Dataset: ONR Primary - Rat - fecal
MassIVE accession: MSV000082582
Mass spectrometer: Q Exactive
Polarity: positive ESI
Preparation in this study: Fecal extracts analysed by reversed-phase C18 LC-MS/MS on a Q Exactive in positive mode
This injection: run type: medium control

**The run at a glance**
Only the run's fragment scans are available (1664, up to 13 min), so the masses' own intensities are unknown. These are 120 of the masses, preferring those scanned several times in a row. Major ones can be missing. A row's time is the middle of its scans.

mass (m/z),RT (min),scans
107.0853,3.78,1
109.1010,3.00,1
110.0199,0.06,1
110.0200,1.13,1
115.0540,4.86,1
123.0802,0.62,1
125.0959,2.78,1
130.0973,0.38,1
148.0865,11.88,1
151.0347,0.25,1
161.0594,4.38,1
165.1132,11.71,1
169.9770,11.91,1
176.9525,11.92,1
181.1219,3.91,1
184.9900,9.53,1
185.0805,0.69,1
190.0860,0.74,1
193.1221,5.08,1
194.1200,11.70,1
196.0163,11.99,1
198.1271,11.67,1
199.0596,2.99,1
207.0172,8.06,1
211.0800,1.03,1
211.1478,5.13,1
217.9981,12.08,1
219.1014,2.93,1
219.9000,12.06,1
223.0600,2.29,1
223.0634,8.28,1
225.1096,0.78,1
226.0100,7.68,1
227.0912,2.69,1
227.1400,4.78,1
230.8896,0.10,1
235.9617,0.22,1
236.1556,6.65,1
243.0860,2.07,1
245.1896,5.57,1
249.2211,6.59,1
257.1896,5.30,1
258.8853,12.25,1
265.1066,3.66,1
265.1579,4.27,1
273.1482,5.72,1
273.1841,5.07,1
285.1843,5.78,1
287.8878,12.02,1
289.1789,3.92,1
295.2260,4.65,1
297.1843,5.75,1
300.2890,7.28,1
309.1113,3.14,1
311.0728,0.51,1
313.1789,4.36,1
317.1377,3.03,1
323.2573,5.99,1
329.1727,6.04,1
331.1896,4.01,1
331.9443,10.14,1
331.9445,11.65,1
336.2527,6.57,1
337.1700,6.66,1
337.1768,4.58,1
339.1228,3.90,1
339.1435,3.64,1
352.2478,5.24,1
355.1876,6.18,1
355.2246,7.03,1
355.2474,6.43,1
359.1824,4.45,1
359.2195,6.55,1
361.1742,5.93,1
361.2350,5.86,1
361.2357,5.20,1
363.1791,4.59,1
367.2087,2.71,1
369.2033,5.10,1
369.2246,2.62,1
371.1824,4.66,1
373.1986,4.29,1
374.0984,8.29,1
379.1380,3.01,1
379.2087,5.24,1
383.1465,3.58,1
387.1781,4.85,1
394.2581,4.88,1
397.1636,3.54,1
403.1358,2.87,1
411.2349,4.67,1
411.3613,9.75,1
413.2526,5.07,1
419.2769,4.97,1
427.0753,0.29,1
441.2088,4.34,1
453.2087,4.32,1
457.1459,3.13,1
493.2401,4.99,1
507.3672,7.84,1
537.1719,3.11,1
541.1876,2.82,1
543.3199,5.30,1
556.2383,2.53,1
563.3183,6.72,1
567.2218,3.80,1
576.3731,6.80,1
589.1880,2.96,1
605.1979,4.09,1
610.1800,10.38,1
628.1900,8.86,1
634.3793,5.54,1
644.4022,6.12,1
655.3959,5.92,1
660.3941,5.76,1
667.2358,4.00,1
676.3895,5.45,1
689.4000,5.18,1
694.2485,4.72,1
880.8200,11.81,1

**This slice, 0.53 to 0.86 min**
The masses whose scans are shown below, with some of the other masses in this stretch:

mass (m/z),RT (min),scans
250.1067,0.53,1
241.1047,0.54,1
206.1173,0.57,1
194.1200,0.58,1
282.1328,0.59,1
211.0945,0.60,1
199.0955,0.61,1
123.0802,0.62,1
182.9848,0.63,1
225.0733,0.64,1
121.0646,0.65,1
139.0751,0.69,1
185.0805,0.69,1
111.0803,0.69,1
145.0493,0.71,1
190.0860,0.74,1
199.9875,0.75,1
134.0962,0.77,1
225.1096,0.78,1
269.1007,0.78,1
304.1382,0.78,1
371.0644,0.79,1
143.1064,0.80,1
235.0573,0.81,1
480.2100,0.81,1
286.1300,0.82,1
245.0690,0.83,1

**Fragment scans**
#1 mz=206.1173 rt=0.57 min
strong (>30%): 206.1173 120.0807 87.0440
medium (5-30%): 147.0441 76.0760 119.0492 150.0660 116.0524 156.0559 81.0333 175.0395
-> Composition C12H16NO2+; not identified further. Estimated probability 0.98.
Peaks:
- 76.0760 C3H10NO+
- 81.0333 C5H5O+
- 87.0440 C4H7O2+
- 119.0492 C8H7O+ (C4H9NO lost)
- 120.0807 C8H10N+ (C4H6O2 lost)
- 147.0441 C9H7O2+ (C3H9N lost)
- 206.1173 C12H16NO2+ precursor

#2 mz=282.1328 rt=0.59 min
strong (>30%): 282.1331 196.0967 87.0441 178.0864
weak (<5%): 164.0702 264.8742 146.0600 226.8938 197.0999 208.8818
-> [M+H]+ of C14H19NO5; best candidate, uncertain: Sanfetrinem, COC1CCCC2C1=C(C(=O)O)N1C(=O)C(C(C)O)C21. Estimated probability 0.52.
Ranked candidates for C14H19NO5 [M+H]+:
- Sanfetrinem, COC1CCCC2C1=C(C(=O)O)N1C(=O)C(C(C)O)C21: 0.52
- COC1CCC2C(=C(C(=O)O)N3C(=O)C(C(C)O)C23)C1: 0.08
- other: 0.40
Peaks:
- 87.0441 C4H7O2+
- 164.0702 C9H10NO2+
- 178.0864 C10H12NO2+
- 196.0967 C10H14NO3+ (C4H6O2 lost)
- 282.1331 C14H20NO5+ precursor

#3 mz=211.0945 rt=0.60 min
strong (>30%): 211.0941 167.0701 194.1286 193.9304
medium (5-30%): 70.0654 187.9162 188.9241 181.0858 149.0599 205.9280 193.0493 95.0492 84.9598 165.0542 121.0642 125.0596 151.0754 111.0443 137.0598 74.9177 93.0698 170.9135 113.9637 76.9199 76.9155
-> Small ions: 137.0598 C8H9O2+, 125.0596 C7H9O2+, 93.0698 C7H9+, 70.0654 C4H8N+. Commonly read as 70.0654 (proline immonium), though other structures fit. No confident formula. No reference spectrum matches.

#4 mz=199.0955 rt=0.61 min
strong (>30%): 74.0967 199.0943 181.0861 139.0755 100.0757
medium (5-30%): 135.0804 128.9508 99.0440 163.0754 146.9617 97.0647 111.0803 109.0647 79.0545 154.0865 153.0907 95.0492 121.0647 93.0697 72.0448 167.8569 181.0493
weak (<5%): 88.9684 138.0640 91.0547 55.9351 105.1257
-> Neutral losses: H2O to 181.0861, 2 H2O to 163.0754, C2H4O2 to 139.0755, CH2O2 + H2O to 135.0804. Small ions: 154.0865 C8H12NO2+, 139.0755 C8H11O2+, 135.0804 C9H11O+, 121.0647 C8H9O+, 111.0803 C7H11O+, 109.0647 C7H9O+, 99.0440 C5H7O2+, 97.0647 C6H9O+, 95.0492 C6H7O+, 93.0697 C7H9+, 79.0545 C6H7+. No confident formula. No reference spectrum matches.

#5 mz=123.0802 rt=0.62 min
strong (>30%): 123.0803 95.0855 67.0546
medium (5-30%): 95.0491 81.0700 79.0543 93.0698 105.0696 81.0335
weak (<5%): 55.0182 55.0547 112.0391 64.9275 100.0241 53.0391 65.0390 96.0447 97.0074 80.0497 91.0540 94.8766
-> Composition C8H11O+; not identified further. Estimated probability 1.00.
Peaks:
- 53.0391 C4H5+ (C4H6O lost)
- 55.0182 C3H3O+ (C5H8 lost)
- 55.0547 C4H7+ (C4H4O lost)
- 67.0546 C5H7+ (C3H4O lost)
- 79.0543 C6H7+ (C2H4O lost)
- 81.0335 C5H5O+ (C3H6 lost)
- 81.0700 C6H9+ (C2H2O lost)
- 93.0698 C7H9+ (CH2O lost)
- 95.0491 C6H7O+ (C2H4 lost)
- 95.0855 C7H11+ (CO lost)
- 105.0696 C8H9+ (H2O lost)
- 123.0803 C8H11O+ precursor

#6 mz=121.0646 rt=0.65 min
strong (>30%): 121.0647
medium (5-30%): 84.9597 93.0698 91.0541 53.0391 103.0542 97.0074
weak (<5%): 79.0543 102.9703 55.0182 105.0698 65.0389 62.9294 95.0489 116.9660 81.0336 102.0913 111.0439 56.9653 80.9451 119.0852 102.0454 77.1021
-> Composition C8H9O+; not identified further. Estimated probability 1.00.
Peaks:
- 53.0391 C4H5+ (C4H4O lost)
- 55.0182 C3H3O+ (C5H6 lost)
- 65.0389 C5H5+ (C3H4O lost)
- 79.0543 C6H7+ (C2H2O lost)
- 81.0336 C5H5O+ (C3H4 lost)
- 91.0541 C7H7+ (CH2O lost)
- 93.0698 C7H9+ (CO lost)
- 95.0489 C6H7O+ (C2H2 lost)
- 103.0542 C8H7+ (H2O lost)
- 121.0647 C8H9O+ precursor

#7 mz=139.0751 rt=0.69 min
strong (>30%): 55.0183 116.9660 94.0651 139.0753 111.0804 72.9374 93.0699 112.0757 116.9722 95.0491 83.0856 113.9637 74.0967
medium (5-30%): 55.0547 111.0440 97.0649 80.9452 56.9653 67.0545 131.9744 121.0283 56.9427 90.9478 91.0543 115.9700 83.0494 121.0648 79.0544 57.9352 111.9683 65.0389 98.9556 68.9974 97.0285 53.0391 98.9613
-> Composition C8H11O2+; not identified further.

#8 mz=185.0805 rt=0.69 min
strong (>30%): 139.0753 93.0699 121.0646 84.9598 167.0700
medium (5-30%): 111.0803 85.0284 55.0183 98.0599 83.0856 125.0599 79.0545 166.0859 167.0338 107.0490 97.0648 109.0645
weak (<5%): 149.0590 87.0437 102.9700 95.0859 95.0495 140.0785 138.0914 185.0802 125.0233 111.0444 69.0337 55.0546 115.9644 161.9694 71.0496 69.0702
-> Composition C9H13O4+; not identified further. Estimated probability 0.99.
Peaks:
- 55.0183 C3H3O+
- 79.0545 C6H7+
- 83.0856 C6H11+
- 85.0284 C4H5O2+
- 87.0437 C4H7O2+ (C5H6O2 lost)
- 93.0699 C7H9+ (C2H4O4 lost)
- 97.0648 C6H9O+ (C3H4O3 lost)
- 107.0490 C7H7O+ (C2H6O3 lost)
- 109.0645 C7H9O+ (C2H4O3 lost)
- 111.0803 C7H11O+ (C2H2O3 lost)
- 121.0646 C8H9O+ (CH2O2 + H2O lost)
- 125.0599 C7H9O2+ (C2H4O2 lost)
- 139.0753 C8H11O2+ (CH2O2 lost)
- 149.0590 C9H9O2+ (2 H2O lost)
- 167.0700 C9H11O3+ (H2O lost)
- 185.0802 C9H13O4+ precursor

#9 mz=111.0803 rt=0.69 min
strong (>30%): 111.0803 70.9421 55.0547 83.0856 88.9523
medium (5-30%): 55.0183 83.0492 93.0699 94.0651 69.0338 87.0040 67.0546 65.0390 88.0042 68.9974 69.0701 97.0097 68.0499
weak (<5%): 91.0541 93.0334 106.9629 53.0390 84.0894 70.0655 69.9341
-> Composition C7H11O+; not identified further. Estimated probability 1.00.
Peaks:
- 55.0183 C3H3O+ (C4H8 lost)
- 55.0547 C4H7+ (C3H4O lost)
- 65.0390 C5H5+ (C2H6O lost)
- 67.0546 C5H7+ (C2H4O lost)
- 69.0338 C4H5O+ (C3H6 lost)
- 69.0701 C5H9+ (C2H2O lost)
- 83.0492 C5H7O+ (C2H4 lost)
- 83.0856 C6H11+ (CO lost)
- 93.0699 C7H9+ (H2O lost)
- 111.0803 C7H11O+ precursor

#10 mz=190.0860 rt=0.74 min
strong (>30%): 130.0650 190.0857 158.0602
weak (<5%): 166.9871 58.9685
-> Likely formula C11H11NO2 ([M+H]+, ion C11H12NO2+). Estimated probability 0.97.
Ranked candidates for C11H11NO2 [M+H]+:
- Indole-3-propionic acid, O=C(O)CCc1c[nH]c2ccccc12: 0.30
- other: 0.70
Peaks:
- 130.0650 C9H8N+ (C2H4O2 lost)
- 158.0602 C10H8NO+ (CH4O lost)
- 190.0857 C11H12NO2+ precursor

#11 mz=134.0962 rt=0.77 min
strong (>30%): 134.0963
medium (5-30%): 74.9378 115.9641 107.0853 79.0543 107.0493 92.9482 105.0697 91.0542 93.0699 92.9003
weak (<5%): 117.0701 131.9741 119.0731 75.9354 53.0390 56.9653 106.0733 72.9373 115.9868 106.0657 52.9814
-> Composition C9H12N+; not identified further.

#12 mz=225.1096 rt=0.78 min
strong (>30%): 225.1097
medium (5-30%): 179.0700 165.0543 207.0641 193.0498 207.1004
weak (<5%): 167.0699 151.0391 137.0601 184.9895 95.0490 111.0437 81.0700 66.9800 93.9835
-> Neutral losses: H2O to 207.1004. Small ions: 81.0700 C6H9+. No confident formula. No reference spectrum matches.

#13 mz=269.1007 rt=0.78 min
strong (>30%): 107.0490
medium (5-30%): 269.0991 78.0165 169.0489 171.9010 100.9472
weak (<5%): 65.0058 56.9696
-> Neutral losses: C6H10O5 to 107.0490. Small ions: 107.0490 C7H7O+. Tentative formulas, best first: C13H17O6+, score 0.16. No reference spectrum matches.

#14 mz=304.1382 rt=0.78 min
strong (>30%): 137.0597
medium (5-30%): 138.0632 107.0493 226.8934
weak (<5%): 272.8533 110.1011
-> Small ions: 137.0597 C8H9O2+, 107.0493 C7H7O+. Tentative formulas, best first: C13H22NO7+, score 0.26. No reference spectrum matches.

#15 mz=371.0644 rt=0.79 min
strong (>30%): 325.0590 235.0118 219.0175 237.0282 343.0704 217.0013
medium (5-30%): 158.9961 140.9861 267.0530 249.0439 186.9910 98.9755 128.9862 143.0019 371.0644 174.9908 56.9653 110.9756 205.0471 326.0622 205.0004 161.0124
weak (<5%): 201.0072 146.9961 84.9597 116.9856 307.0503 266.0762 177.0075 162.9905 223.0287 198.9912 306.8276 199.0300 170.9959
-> Likely metal adduct ion. Estimated probability 0.85.

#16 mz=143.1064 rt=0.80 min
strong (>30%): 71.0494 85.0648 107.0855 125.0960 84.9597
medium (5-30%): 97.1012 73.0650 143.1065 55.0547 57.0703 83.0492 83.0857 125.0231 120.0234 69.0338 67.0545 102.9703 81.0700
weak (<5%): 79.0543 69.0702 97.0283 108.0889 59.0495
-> Composition C8H15O2+; not identified further. Estimated probability 1.00.
Peaks:
- 55.0547 C4H7+ (C4H8O2 lost)
- 57.0703 C4H9+ (C4H6O2 lost)
- 67.0545 C5H7+ (C3H8O2 lost)
- 69.0338 C4H5O+ (C4H10O lost)
- 71.0494 C4H7O+ (C4H8O lost)
- 73.0650 C4H9O+ (C4H6O lost)
- 81.0700 C6H9+ (C2H6O2 lost)
- 83.0492 C5H7O+ (C3H8O lost)
- 83.0857 C6H11+ (C2H4O2 lost)
- 85.0648 C5H9O+ (C3H6O lost)
- 97.1012 C7H13+ (CH2O2 lost)
- 107.0855 C8H11+ (2 H2O lost)
- 125.0960 C8H13O+ (H2O lost)
- 143.1065 C8H15O2+ precursor

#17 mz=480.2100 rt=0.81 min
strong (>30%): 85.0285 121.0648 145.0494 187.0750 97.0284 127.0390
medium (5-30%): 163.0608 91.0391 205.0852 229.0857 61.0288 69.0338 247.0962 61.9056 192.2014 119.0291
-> Small ions: 145.0494 C6H9O4+, 127.0390 C6H7O3+, 121.0648 C8H9O+, 97.0284 C5H5O2+, 91.0391 C3H7O3+, 85.0285 C4H5O2+, 69.0338 C4H5O+, 61.0288 C2H5O2+. No confident formula. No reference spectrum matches.

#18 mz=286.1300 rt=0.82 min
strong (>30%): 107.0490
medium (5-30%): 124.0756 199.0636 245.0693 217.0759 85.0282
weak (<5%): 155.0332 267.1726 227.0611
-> Small ions: 124.0756 C7H10NO+, 107.0490 C7H7O+, 85.0282 C4H5O2+. No confident formula. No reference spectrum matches.

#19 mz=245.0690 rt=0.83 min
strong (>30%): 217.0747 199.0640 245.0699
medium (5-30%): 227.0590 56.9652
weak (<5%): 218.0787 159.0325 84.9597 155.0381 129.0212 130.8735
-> Likely metal adduct ion. Estimated probability 0.85.

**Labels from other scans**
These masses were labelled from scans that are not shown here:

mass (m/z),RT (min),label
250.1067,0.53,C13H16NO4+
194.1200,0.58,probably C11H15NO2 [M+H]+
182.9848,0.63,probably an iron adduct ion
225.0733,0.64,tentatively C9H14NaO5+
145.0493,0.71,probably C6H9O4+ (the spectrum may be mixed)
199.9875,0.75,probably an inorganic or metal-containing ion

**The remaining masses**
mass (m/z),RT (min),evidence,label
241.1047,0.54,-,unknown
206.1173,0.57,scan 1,C12H16NO2+
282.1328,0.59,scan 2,"tentatively Sanfetrinem, C14H19NO5 [M+H]+"
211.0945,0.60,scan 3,unknown
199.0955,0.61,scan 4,unknown
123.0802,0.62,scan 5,C8H11O+
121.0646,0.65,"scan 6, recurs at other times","C8H9O+ (perhaps background, or a peak's tail)"
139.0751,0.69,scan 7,probably C8H11O2+
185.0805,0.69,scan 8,C9H13O4+
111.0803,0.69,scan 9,C7H11O+
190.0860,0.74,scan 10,probably C11H11NO2 [M+H]+
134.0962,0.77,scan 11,probably C9H12N+
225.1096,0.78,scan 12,unknown
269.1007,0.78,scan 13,unknown
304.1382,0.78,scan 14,unknown
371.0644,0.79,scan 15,probably a metal adduct ion
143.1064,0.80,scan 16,C8H15O2+
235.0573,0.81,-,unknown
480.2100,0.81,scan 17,unknown
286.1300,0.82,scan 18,unknown
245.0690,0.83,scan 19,probably a metal adduct ion